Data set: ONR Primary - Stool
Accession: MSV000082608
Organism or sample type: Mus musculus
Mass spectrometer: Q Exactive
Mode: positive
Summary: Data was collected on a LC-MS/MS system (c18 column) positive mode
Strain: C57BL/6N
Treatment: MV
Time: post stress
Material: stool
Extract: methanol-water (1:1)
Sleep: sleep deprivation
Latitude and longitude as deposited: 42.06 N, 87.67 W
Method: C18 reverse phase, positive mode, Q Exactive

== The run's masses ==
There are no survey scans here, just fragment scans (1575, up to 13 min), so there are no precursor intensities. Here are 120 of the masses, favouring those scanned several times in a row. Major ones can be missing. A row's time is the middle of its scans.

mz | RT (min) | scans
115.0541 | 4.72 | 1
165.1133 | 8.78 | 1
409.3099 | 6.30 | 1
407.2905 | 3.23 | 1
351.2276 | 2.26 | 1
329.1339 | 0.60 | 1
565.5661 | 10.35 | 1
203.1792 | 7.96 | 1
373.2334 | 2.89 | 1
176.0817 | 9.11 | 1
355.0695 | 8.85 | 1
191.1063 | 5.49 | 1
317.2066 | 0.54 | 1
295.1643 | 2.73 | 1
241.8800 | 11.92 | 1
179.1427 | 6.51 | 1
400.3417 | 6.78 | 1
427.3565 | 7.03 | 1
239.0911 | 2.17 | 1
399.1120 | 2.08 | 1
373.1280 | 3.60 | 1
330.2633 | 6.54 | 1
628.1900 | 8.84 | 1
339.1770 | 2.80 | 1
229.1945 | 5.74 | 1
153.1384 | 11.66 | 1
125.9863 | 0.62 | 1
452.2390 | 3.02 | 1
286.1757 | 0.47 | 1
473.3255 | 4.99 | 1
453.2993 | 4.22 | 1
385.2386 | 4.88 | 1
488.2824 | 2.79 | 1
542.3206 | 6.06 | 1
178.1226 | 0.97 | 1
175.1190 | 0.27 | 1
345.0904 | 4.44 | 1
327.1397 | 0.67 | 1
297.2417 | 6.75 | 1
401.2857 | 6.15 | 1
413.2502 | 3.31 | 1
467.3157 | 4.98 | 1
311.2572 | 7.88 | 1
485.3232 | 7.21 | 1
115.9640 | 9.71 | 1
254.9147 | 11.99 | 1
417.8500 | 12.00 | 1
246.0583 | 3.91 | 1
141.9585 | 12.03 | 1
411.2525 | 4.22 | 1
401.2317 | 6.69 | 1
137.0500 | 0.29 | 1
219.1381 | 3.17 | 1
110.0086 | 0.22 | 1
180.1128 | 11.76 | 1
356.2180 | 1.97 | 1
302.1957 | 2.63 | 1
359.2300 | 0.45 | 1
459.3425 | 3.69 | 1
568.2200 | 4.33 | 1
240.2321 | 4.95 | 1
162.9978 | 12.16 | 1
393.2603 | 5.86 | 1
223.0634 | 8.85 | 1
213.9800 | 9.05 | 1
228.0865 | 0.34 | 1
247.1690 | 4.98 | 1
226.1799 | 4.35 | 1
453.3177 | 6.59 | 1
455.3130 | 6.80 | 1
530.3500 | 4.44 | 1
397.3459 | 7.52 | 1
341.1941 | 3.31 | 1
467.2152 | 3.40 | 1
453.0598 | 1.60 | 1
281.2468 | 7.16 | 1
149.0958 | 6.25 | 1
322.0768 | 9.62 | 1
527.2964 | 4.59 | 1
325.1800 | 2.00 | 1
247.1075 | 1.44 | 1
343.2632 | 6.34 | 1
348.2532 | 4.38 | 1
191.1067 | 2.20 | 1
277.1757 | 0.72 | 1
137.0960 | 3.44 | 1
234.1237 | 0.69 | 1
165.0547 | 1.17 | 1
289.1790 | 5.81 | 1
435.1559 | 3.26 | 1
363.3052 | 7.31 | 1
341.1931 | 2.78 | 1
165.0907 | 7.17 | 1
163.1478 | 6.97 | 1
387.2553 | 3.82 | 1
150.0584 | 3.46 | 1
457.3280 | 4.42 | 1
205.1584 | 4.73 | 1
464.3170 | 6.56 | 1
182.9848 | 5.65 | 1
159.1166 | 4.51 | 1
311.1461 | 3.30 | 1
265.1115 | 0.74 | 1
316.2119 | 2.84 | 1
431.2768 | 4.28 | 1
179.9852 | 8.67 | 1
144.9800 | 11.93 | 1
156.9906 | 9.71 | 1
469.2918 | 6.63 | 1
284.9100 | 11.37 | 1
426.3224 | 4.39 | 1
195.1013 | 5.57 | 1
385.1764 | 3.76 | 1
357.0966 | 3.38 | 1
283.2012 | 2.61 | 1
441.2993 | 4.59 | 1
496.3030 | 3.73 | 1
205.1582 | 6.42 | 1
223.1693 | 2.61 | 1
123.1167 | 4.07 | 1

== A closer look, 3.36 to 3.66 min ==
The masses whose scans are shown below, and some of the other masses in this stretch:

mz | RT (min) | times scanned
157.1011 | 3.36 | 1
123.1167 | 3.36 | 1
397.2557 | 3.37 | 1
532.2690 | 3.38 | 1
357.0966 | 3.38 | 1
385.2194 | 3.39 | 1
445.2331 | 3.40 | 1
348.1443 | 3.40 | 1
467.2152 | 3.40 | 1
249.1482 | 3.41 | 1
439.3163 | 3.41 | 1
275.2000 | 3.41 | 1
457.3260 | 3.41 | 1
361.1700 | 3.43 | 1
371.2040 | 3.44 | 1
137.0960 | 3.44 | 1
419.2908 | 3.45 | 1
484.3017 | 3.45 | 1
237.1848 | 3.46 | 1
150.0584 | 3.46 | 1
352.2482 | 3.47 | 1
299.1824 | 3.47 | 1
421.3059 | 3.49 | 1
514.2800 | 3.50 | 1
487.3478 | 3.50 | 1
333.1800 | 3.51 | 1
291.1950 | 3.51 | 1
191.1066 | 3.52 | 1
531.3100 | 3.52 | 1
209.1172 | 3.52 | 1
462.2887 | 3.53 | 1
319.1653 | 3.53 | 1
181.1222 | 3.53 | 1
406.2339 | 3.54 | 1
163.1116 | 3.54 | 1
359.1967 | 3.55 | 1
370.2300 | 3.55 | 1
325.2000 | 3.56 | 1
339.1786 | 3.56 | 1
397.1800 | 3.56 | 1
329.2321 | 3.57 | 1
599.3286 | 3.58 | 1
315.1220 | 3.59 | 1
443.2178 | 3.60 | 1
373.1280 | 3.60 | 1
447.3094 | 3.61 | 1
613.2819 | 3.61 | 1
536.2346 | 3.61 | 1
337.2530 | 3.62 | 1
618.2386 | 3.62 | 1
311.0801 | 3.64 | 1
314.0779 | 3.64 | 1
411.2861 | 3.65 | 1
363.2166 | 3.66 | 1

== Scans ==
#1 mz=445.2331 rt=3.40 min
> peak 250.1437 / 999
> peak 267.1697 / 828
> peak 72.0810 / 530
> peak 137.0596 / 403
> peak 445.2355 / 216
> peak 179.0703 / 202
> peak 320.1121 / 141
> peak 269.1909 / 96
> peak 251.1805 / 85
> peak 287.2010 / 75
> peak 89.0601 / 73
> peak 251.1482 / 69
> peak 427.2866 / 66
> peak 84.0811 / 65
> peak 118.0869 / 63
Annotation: [M+H]+ of C24H32N2O6; best candidate, uncertain: JBIR-94, COc1cc(CCC(=O)NCCCCNC(=O)CCc2ccc(O)c(OC)c2)ccc1O.
Peak formulas, by exact mass: 72.0810 C4H10N+ | 84.0811 C5H10N+ | 118.0869 C5H12NO2+ | 137.0596 C8H9O2+ | 179.0703 C10H11O3+ | 250.1437 C14H20NO3+ | 267.1697 C14H23N2O3+ | 269.1909 C19H25O+ | 287.2010 C19H27O2+ | 320.1121 C16H18NO6+ | 445.2355 C24H33N2O6+ (precursor)
Structure candidates for C24H32N2O6 [M+H]+, most likely first: JBIR-94, COc1cc(CCC(=O)NCCCCNC(=O)CCc2ccc(O)c(OC)c2)ccc1O (68%) | none of these (32%)

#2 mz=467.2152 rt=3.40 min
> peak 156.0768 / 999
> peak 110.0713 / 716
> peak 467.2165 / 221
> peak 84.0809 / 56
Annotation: Comes out with scan 1, and together they fit one molecule, C24H32N2O6, as [M+H]+ there and [M+Na]+ here. That would make the ion C24H32N2NaO6+.

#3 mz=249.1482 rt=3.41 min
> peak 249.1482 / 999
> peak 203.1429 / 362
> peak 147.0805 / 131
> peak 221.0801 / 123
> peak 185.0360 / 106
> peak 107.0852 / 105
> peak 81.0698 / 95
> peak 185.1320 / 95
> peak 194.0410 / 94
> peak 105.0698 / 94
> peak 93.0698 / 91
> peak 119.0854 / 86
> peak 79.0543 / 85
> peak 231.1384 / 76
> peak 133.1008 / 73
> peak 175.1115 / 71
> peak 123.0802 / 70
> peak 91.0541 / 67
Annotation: Likely formula C15H20O3 ([M+H]+, ion C15H21O3+).
Peak formulas, by exact mass: 79.0543 C6H7+ | 81.0698 C6H9+ | 91.0541 C7H7+ | 93.0698 C7H9+ | 105.0698 C8H9+ | 107.0852 C8H11+ | 119.0854 C9H11+ | 123.0802 C8H11O+ | 133.1008 C10H13+ | 147.0805 C10H11O+ | 175.1115 C12H15O+ loss of C3H6O2 | 185.1320 C14H17+ loss of CH2O2 + H2O | 203.1429 C14H19O+ loss of CH2O2 | 231.1384 C15H19O2+ loss of H2O | 249.1482 C15H21O3+ (precursor)

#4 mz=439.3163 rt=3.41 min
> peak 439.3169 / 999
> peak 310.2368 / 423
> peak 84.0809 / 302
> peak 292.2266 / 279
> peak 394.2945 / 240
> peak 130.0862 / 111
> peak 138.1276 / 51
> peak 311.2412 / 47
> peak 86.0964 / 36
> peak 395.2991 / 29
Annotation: Tentative composition C24H43N2O5+. A better scan would help confirm this.
Peak formulas, by exact mass: 84.0809 C5H10N+ | 86.0964 C5H12N+ | 130.0862 C6H12NO2+ | 138.1276 C9H16N+ | 292.2266 C18H30NO2+ | 310.2368 C18H32NO3+ | 394.2945 C23H40NO4+ loss of CH3NO | 439.3169 C24H43N2O5+ (precursor)

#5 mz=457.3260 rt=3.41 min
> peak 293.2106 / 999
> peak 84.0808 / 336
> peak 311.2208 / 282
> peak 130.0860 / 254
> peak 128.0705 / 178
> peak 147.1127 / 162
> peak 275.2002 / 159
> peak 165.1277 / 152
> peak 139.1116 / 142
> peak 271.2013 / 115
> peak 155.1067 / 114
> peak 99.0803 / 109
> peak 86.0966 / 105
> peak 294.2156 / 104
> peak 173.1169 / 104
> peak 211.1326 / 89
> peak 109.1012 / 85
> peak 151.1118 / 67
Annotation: Tentative composition C24H45N2O6+. Another ion of the same compound would help confirm this.
Peak formulas, by exact mass: 84.0808 C5H10N+ | 86.0966 C5H12N+ | 99.0803 C6H11O+ | 109.1012 C8H13+ | 128.0705 C6H10NO2+ | 130.0860 C6H12NO2+ | 139.1116 C9H15O+ | 147.1127 C6H15N2O2+ | 151.1118 C10H15O+ | 155.1067 C9H15O2+ | 165.1277 C11H17O+ | 173.1169 C9H17O3+ | 211.1326 C12H19O3+ | 271.2013 C14H27N2O3+ | 293.2106 C18H29O3+ | 311.2208 C18H31O4+

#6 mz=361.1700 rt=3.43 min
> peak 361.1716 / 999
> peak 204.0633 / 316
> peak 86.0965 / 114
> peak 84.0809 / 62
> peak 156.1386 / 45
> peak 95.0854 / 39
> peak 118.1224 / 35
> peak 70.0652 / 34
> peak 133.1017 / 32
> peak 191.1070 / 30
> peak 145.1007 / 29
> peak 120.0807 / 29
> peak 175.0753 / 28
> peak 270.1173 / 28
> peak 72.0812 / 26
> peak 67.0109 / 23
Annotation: By mass alone: 156.1386 C9H18NO+, 145.1007 C11H13+, 133.1017 C10H13+, 120.0807 C8H10N+, 118.1224 C6H16NO+, 95.0854 C7H11+, 86.0965 C5H12N+, 84.0809 C5H10N+, 72.0812 C4H10N+, 70.0652 C4H8N+. No formula scored well. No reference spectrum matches.

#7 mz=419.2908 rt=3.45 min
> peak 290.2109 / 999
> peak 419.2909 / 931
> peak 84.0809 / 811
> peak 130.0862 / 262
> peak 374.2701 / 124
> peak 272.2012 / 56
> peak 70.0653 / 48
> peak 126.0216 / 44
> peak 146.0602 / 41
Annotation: Mass differences fit CH3NO to 374.2701. By mass alone: 130.0862 C6H12NO2+, 84.0809 C5H10N+. Tentative formulas, best first: C24H39N2O4+ 0.44. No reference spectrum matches.

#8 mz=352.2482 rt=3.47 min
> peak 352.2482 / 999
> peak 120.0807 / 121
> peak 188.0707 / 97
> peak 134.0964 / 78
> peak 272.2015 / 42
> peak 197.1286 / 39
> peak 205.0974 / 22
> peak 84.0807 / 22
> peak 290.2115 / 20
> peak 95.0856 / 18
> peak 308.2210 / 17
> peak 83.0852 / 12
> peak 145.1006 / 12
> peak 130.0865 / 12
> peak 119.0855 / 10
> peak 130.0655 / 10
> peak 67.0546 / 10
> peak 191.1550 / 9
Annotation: Ion formula C20H34NO4+; adduct and structure open. A better scan would help confirm this.
Peak formulas, by exact mass: 67.0546 C5H7+ | 83.0852 C6H11+ | 84.0807 C5H10N+ | 95.0856 C7H11+ | 119.0855 C9H11+ | 120.0807 C8H10N+ | 130.0655 C9H8N+ | 130.0865 C6H12NO2+ | 134.0964 C9H12N+ | 145.1006 C11H13+ | 188.0707 C11H10NO2+ | 272.2015 C18H26NO+ | 290.2115 C18H28NO2+ loss of C2H6O2 | 308.2210 C18H30NO3+ loss of C2H4O | 352.2482 C20H34NO4+ (precursor)

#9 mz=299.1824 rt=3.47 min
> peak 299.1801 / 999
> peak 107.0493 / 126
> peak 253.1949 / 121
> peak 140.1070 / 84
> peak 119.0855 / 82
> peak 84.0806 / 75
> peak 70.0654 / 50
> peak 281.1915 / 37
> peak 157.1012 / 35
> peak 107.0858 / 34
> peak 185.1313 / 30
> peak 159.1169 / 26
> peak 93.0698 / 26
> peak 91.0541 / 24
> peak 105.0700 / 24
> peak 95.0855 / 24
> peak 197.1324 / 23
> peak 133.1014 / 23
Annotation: By mass alone: 159.1169 C12H15+, 157.1012 C12H13+, 140.1070 C8H14NO+, 133.1014 C10H13+, 119.0855 C9H11+, 107.0858 C8H11+, 105.0700 C8H9+, 95.0855 C7H11+, 93.0698 C7H9+, 91.0541 C7H7+, 84.0806 C5H10N+, 70.0654 C4H8N+. No formula scored well. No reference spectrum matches.

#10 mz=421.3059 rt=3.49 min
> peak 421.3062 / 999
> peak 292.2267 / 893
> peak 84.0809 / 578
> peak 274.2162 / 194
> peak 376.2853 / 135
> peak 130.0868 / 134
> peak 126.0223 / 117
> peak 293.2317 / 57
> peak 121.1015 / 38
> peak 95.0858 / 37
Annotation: Tentative composition C24H41N2O4+.
Peak formulas, by exact mass: 84.0809 C5H10N+ | 95.0858 C7H11+ | 121.1015 C9H13+ | 130.0868 C6H12NO2+ | 274.2162 C18H28NO+ | 292.2267 C18H30NO2+ | 376.2853 C23H38NO3+ loss of CH3NO | 421.3062 C24H41N2O4+ (precursor)

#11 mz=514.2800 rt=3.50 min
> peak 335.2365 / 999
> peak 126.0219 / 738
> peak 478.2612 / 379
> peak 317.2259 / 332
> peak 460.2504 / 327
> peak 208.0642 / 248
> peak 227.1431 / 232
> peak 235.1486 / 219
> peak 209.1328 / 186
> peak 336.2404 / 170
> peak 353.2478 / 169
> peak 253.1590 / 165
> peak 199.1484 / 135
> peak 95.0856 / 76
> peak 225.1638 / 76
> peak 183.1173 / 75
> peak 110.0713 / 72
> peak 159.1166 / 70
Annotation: [M+H]+ of C26H43NO7S; best candidate, uncertain: 7-oxo-taurodeoxycholate, CC(CCC(=O)NCCS(=O)(=O)O)C1CCC2C3C(=O)CC4CC(O)CCC4(C)C3CC(O)C12C. Class: Steroids and steroid derivatives.
Peak formulas, by exact mass: 95.0856 C7H11+ | 126.0219 C2H8NO3S+ | 159.1166 C12H15+ | 183.1173 C14H15+ | 199.1484 C15H19+ | 208.0642 C7H14NO4S+ | 209.1328 C16H17+ | 225.1638 C17H21+ | 227.1431 C16H19O+ | 235.1486 C18H19+ | 253.1590 C18H21O+ | 317.2259 C24H29+ | 335.2365 C24H31O+ | 353.2478 C24H33O2+ | 460.2504 C26H38NO4S+ loss of 3 H2O | 478.2612 C26H40NO5S+ loss of 2 H2O
Structure candidates for C26H43NO7S [M+H]+, most likely first: 7-oxo-taurodeoxycholate, CC(CCC(=O)NCCS(=O)(=O)O)C1CCC2C3C(=O)CC4CC(O)CCC4(C)C3CC(O)C12C (53%) | none of these (47%)

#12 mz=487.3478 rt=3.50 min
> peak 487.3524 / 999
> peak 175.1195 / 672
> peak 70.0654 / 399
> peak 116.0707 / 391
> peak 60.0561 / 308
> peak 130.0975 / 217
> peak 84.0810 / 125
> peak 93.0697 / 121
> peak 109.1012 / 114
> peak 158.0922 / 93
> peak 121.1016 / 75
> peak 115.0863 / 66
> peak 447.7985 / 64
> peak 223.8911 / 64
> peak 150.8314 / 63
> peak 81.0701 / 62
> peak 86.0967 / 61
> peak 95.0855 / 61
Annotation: By mass alone: 158.0922 C6H12N3O2+, 130.0975 C5H12N3O+, 121.1016 C9H13+, 116.0707 C5H10NO2+, 115.0863 C5H11N2O+, 109.1012 C8H13+, 95.0855 C7H11+, 93.0697 C7H9+, 86.0967 C5H12N+, 84.0810 C5H10N+, 81.0701 C6H9+, 70.0654 C4H8N+. Tentative formulas, best first: C24H47N4O6+ 0.12. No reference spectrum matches.

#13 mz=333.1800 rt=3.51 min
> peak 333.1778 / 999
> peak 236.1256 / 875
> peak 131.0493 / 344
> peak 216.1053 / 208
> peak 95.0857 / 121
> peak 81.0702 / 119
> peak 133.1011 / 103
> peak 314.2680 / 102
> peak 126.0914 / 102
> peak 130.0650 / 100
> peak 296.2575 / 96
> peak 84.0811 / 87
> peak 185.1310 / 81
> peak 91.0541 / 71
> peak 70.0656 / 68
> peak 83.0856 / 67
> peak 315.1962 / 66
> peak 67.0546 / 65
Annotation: By mass alone: 133.1011 C10H13+, 130.0650 C9H8N+, 126.0914 C7H12NO+, 95.0857 C7H11+, 91.0541 C7H7+, 84.0811 C5H10N+, 83.0856 C6H11+, 81.0702 C6H9+, 70.0656 C4H8N+, 67.0546 C5H7+. No formula scored well. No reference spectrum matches.

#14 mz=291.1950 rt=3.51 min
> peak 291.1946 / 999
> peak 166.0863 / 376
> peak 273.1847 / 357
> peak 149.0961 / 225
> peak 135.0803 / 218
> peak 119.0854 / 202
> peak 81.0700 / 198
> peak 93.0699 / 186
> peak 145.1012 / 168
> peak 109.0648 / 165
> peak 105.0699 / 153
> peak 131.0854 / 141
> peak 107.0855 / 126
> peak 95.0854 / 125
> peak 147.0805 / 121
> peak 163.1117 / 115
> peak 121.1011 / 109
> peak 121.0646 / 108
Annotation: Ion formula C18H27O3+; adduct and structure open.
Peak formulas, by exact mass: 81.0700 C6H9+ | 93.0699 C7H9+ | 95.0854 C7H11+ | 105.0699 C8H9+ | 107.0855 C8H11+ | 109.0648 C7H9O+ | 119.0854 C9H11+ | 121.0646 C8H9O+ | 121.1011 C9H13+ | 131.0854 C10H11+ | 135.0803 C9H11O+ | 145.1012 C11H13+ | 147.0805 C10H11O+ | 149.0961 C10H13O+ | 163.1117 C11H15O+ | 273.1847 C18H25O2+ loss of H2O | 291.1946 C18H27O3+ (precursor)

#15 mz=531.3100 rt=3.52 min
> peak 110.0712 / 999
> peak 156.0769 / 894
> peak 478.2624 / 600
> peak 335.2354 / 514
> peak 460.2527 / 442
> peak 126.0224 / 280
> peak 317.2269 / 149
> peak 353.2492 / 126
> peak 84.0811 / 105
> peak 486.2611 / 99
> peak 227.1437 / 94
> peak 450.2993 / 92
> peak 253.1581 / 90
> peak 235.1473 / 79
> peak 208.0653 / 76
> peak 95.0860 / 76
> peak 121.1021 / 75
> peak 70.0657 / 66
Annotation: Likely formula C26H43NO7S ([M+NH4]+, ion C26H47N2O7S+).
Peak formulas, by exact mass: 70.0657 C4H8N+ | 84.0811 C5H10N+ | 95.0860 C7H11+ | 126.0224 C2H8NO3S+ | 227.1437 C16H19O+ | 353.2492 C21H37O2S+ | 460.2527 C26H38NO4S+ | 478.2624 C26H40NO5S+ loss of 2 H2O + NH3
Structure candidates for C26H43NO7S [M+NH4]+, most likely first: 7-oxo-taurodeoxycholate, CC(CCC(=O)NCCS(=O)(=O)O)C1CCC2C3C(=O)CC4CC(O)CCC4(C)C3CC(O)C12C (47%) | none of these (53%)

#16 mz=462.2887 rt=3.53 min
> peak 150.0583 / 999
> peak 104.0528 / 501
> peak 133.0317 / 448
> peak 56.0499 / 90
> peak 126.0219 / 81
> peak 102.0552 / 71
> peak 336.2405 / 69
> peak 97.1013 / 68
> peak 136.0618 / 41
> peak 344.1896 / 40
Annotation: Tentative composition C23H44NO6S+.
Peak formulas, by exact mass: 56.0499 C3H6N+ | 97.1013 C7H13+ | 102.0552 C4H8NO2+ | 104.0528 C4H10NS+ | 126.0219 C2H8NO3S+ | 133.0317 C5H9O2S+ | 150.0583 C5H12NO2S+ | 344.1896 C17H30NO4S+

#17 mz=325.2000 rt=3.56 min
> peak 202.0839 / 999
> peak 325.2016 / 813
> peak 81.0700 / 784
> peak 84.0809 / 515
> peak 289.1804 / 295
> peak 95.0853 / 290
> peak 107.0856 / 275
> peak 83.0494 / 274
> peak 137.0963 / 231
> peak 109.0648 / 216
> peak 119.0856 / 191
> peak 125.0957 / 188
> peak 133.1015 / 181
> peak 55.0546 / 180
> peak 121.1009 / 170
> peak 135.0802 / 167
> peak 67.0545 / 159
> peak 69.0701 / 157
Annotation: By mass alone: 137.0963 C9H13O+, 135.0802 C9H11O+, 133.1015 C10H13+, 121.1009 C9H13+, 119.0856 C9H11+, 109.0648 C7H9O+, 107.0856 C8H11+, 95.0853 C7H11+, 84.0809 C5H10N+, 83.0494 C5H7O+, 81.0700 C6H9+, 69.0701 C5H9+, 67.0545 C5H7+, 55.0546 C4H7+. No formula scored well. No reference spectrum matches.

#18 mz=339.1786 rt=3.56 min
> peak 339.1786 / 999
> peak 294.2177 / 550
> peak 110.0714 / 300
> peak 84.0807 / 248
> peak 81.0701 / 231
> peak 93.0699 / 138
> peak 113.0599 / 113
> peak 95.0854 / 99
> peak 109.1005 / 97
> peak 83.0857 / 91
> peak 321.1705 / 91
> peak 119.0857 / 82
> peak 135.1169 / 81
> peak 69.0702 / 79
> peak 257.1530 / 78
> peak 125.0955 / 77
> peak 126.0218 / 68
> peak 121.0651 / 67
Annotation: By mass alone: 135.1169 C10H15+, 121.0651 C8H9O+, 119.0857 C9H11+, 113.0599 C6H9O2+, 110.0714 C5H8N3+, 109.1005 C8H13+, 95.0854 C7H11+, 93.0699 C7H9+, 84.0807 C5H10N+, 83.0857 C6H11+, 81.0701 C6H9+, 69.0702 C5H9+. No formula scored well. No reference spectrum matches.

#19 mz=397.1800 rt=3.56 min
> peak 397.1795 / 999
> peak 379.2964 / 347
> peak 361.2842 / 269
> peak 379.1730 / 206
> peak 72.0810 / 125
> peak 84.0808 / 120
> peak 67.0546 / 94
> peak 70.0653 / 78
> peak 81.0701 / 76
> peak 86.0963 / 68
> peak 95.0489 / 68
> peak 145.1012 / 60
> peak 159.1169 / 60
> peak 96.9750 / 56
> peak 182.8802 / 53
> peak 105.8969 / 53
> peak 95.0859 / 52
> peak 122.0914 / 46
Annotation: By mass alone: 159.1169 C12H15+, 145.1012 C11H13+, 95.0859 C7H11+, 95.0489 C6H7O+, 86.0963 C5H12N+, 84.0808 C5H10N+, 81.0701 C6H9+, 72.0810 C4H10N+, 70.0653 C4H8N+, 67.0546 C5H7+. No formula scored well. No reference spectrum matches.

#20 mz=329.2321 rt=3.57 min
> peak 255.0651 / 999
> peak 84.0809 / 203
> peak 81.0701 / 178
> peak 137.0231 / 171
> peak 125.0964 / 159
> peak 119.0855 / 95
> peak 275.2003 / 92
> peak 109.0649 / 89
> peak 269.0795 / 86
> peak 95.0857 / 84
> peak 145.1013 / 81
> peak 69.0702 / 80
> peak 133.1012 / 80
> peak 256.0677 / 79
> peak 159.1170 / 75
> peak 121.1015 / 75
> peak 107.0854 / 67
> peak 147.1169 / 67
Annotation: By mass alone: 125.0964 C8H13O+, 121.1015 C9H13+, 119.0855 C9H11+, 109.0649 C7H9O+, 107.0854 C8H11+, 95.0857 C7H11+, 84.0809 C5H10N+, 81.0701 C6H9+, 69.0702 C5H9+. No formula scored well. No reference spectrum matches.

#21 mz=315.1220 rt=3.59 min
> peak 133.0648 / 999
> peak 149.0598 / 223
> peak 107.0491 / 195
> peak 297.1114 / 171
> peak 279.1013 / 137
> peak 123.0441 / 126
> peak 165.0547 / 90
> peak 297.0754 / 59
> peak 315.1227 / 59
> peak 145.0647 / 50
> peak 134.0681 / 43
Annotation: Likely formula C18H18O5 ([M+H]+, ion C18H19O5+).
Peak formulas, by exact mass: 107.0491 C7H7O+ | 123.0441 C7H7O2+ | 133.0648 C9H9O+ | 145.0647 C10H9O+ | 149.0598 C9H9O2+ | 165.0547 C9H9O3+ | 279.1013 C18H15O3+ loss of 2 H2O | 297.1114 C18H17O4+ loss of H2O | 315.1227 C18H19O5+ (precursor)
Structure candidates for C18H18O5 [M+H]+, most likely first: 5-Hydroxyenterolactone, O=C1OCC(Cc2cccc(O)c2)C1Cc1cc(O)cc(O)c1 (26%) | 4'-Hydroxyenterolactone, O=C1OCC(Cc2ccc(O)c(O)c2)C1Cc1cccc(O)c1 (10%) | 4-Hydroxyenterolactone, O=C1OCC(Cc2cccc(O)c2)C1Cc1ccc(O)c(O)c1 (8%) | 6'-Hydroxyenterolactone, O=C1OCC(Cc2cc(O)ccc2O)C1Cc1cccc(O)c1 (4%) | 6-Hydroxyenterolactone, O=C1OCC(Cc2cccc(O)c2)C1Cc1cc(O)ccc1O (4%) | none of these (48%)

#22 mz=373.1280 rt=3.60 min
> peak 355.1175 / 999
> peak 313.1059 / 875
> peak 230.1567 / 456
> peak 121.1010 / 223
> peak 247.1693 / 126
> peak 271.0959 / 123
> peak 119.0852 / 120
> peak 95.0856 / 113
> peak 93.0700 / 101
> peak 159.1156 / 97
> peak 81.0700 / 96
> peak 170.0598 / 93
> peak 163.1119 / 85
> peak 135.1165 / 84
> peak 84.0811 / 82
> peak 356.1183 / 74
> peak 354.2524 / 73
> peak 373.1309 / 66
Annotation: Tentative composition C20H21O7+.
Peak formulas, by exact mass: 81.0700 C6H9+ | 93.0700 C7H9+ | 95.0856 C7H11+ | 119.0852 C9H11+ | 121.1010 C9H13+ | 135.1165 C10H15+ | 163.1119 C11H15O+ | 271.0959 C16H15O4+ | 313.1059 C18H17O5+ loss of C2H4O2 | 355.1175 C20H19O6+ loss of H2O | 373.1309 C20H21O7+ (precursor)

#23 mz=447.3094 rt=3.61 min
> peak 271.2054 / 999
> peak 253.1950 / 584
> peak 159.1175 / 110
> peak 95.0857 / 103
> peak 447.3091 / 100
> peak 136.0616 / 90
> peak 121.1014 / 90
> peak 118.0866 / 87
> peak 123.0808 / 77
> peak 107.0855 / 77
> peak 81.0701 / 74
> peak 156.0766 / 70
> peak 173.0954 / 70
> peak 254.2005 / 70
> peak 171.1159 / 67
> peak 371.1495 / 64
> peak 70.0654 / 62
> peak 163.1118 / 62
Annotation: Likely formula C27H42O5 ([M+H]+, ion C27H43O5+).
Peak formulas, by exact mass: 81.0701 C6H9+ | 95.0857 C7H11+ | 107.0855 C8H11+ | 121.1014 C9H13+ | 123.0808 C8H11O+ | 159.1175 C12H15+ | 163.1118 C11H15O+ | 171.1159 C13H15+ | 173.0954 C12H13O+ | 253.1950 C19H25+ | 271.2054 C19H27O+ | 447.3091 C27H43O5+ (precursor)
Structure candidates for C27H42O5 [M+H]+, most likely first: CC1COC2(OC3CC4C5CCC6CC(O)CCC6(C)C5CC(O)C4(C)C3C2C)C(=O)C1 (7%) | CC1CC(O)C2(OC1O)OC1CC3C4CC=C5CC(O)CCC5(C)C4CCC3(C)C1C2C (7%) | none of these (86%)

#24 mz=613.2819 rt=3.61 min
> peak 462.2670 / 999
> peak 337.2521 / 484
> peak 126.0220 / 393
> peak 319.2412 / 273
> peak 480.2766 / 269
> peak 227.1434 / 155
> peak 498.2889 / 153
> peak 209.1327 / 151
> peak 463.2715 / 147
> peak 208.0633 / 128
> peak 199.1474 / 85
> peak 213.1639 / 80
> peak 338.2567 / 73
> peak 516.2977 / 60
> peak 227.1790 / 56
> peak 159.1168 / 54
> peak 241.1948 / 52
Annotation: Ion formula C26H49N2O10S2+; adduct and structure open.
Peak formulas, by exact mass: 126.0220 C2H8NO3S+ | 159.1168 C12H15+ | 199.1474 C15H19+ | 208.0633 C7H14NO4S+ | 209.1327 C16H17+ | 213.1639 C16H21+ | 227.1434 C16H19O+ | 227.1790 C17H23+ | 241.1948 C18H25+ | 516.2977 C26H46NO7S+ loss of H3NO3S

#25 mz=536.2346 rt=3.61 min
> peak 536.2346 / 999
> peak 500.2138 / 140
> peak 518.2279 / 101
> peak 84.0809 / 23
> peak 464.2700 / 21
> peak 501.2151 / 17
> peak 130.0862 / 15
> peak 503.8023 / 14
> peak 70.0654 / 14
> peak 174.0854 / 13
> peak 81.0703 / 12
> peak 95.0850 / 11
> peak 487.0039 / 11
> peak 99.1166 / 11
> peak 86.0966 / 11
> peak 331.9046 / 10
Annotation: Tentative composition C24H34N5O9+.
Peak formulas, by exact mass: 70.0654 C4H8N+ | 81.0703 C6H9+ | 84.0809 C5H10N+ | 86.0966 C5H12N+ | 95.0850 C7H11+ | 99.1166 C7H15+ | 130.0862 C6H12NO2+ | 500.2138 C24H30N5O7+ loss of 2 H2O | 536.2346 C24H34N5O9+ (precursor)
Structure candidates for C24H33N5O9 [M+H]+, most likely first: Cc1cc2nc3c(=O)n(CCCCCCC(=O)O)c(=O)[nH]c3nc2cc1NCC(O)C(O)C(O)C(O)CO (6%) | Cc1cc2nc3c(=O)[nH]c(=O)nc-3n(CCCCCCC(=O)O)c2cc1NCC(O)C(O)C(O)C(O)CO (5%) | none of these (89%)

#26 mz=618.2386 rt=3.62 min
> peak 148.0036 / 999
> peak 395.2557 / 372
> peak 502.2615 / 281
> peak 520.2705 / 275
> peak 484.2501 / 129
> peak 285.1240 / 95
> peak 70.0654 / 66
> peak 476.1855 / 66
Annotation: Tentatively 3-Sulfocholyltaurine, CC(CCC(=O)NCCS(=O)(=O)O)C1CCC2C3C(O)CC4CC(OS(=O)(=O)O)CCC4(C)C3CC(O)C12C or a related isomer (C26H45NO10S2, [M+Na]+).
Peak formulas, by exact mass: 70.0654 C4H8N+ | 520.2705 C26H43NNaO6S+ loss of H2O4S
Structure candidates for C26H45NO10S2 [M+Na]+, most likely first: 3-Sulfocholyltaurine, CC(CCC(=O)NCCS(=O)(=O)O)C1CCC2C3C(O)CC4CC(OS(=O)(=O)O)CCC4(C)C3CC(O)C12C (14%) | CC(CCC(=O)NCCS(=O)(=O)O)C1CCC2C3C(OS(=O)(=O)O)CC4CC(O)CCC4(C)C3CC(O)C12C (9%) | CC(CCC(=O)NCCS(=O)(=O)O)C1CCC2C3C(OS(=O)(=O)O)C(O)C4CC(O)CCC4(C)C3CCC12C (7%) | none of these (70%)

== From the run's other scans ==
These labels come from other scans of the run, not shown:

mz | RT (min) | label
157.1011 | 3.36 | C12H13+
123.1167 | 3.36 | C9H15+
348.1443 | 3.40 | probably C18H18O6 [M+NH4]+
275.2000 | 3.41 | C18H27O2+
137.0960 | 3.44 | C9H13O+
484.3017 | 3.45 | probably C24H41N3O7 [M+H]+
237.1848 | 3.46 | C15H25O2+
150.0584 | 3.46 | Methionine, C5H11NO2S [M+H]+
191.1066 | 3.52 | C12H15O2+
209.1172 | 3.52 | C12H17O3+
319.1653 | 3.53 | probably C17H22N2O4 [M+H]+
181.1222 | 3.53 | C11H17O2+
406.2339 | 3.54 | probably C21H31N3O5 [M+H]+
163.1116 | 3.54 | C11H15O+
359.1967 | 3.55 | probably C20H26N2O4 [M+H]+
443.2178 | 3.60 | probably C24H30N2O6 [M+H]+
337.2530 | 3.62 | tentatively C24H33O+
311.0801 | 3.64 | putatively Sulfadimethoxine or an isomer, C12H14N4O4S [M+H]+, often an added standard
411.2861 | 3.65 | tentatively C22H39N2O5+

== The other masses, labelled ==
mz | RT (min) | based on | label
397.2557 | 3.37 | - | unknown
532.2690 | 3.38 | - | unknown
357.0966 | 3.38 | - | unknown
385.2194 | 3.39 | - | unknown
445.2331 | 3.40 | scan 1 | tentatively JBIR-94, C24H32N2O6 [M+H]+
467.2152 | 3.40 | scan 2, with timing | probably [M+Na]+ of the molecule that gives 445.2331 (tentatively JBIR-94)
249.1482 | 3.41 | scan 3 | probably C15H20O3 [M+H]+
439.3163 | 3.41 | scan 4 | tentatively C24H43N2O5+
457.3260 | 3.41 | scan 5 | tentatively C24H45N2O6+
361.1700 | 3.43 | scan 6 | unknown
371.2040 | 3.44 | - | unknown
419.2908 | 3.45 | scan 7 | unknown
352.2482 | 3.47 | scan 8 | probably C20H34NO4+
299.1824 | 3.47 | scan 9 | unknown
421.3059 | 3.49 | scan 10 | tentatively C24H41N2O4+
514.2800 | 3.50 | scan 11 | tentatively 7-oxo-taurodeoxycholate, C26H43NO7S [M+H]+
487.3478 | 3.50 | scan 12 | unknown
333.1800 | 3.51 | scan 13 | unknown
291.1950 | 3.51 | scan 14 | C18H27O3+
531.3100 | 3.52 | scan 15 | probably C26H43NO7S [M+NH4]+
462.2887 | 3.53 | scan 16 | tentatively C23H44NO6S+
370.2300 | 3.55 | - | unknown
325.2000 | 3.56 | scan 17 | unknown
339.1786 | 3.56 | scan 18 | unknown
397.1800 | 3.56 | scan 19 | unknown
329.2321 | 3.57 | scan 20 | unknown
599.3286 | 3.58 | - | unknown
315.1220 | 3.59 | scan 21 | probably C18H18O5 [M+H]+
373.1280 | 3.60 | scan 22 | tentatively C20H21O7+
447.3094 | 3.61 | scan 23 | probably C27H42O5 [M+H]+
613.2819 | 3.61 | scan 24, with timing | probably [M+NH4]+ of the molecule that gives 618.2386 (tentatively 3-Sulfocholyltaurine or an isomer)
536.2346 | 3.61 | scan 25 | tentatively C24H34N5O9+
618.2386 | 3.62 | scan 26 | tentatively 3-Sulfocholyltaurine or an isomer, C26H45NO10S2 [M+Na]+
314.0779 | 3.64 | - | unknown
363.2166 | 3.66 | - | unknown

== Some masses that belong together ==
- At 3.40 min, 2 masses probably come from one molecule, tentatively JBIR-94 (C24H32N2O6): 445.2331 [M+H]+ and 467.2152 [M+Na]+.
- At 3.62 min, 2 masses probably come from one molecule, tentatively 3-Sulfocholyltaurine or an isomer (C26H45NO10S2): 618.2386 [M+Na]+ and 613.2819 [M+NH4]+.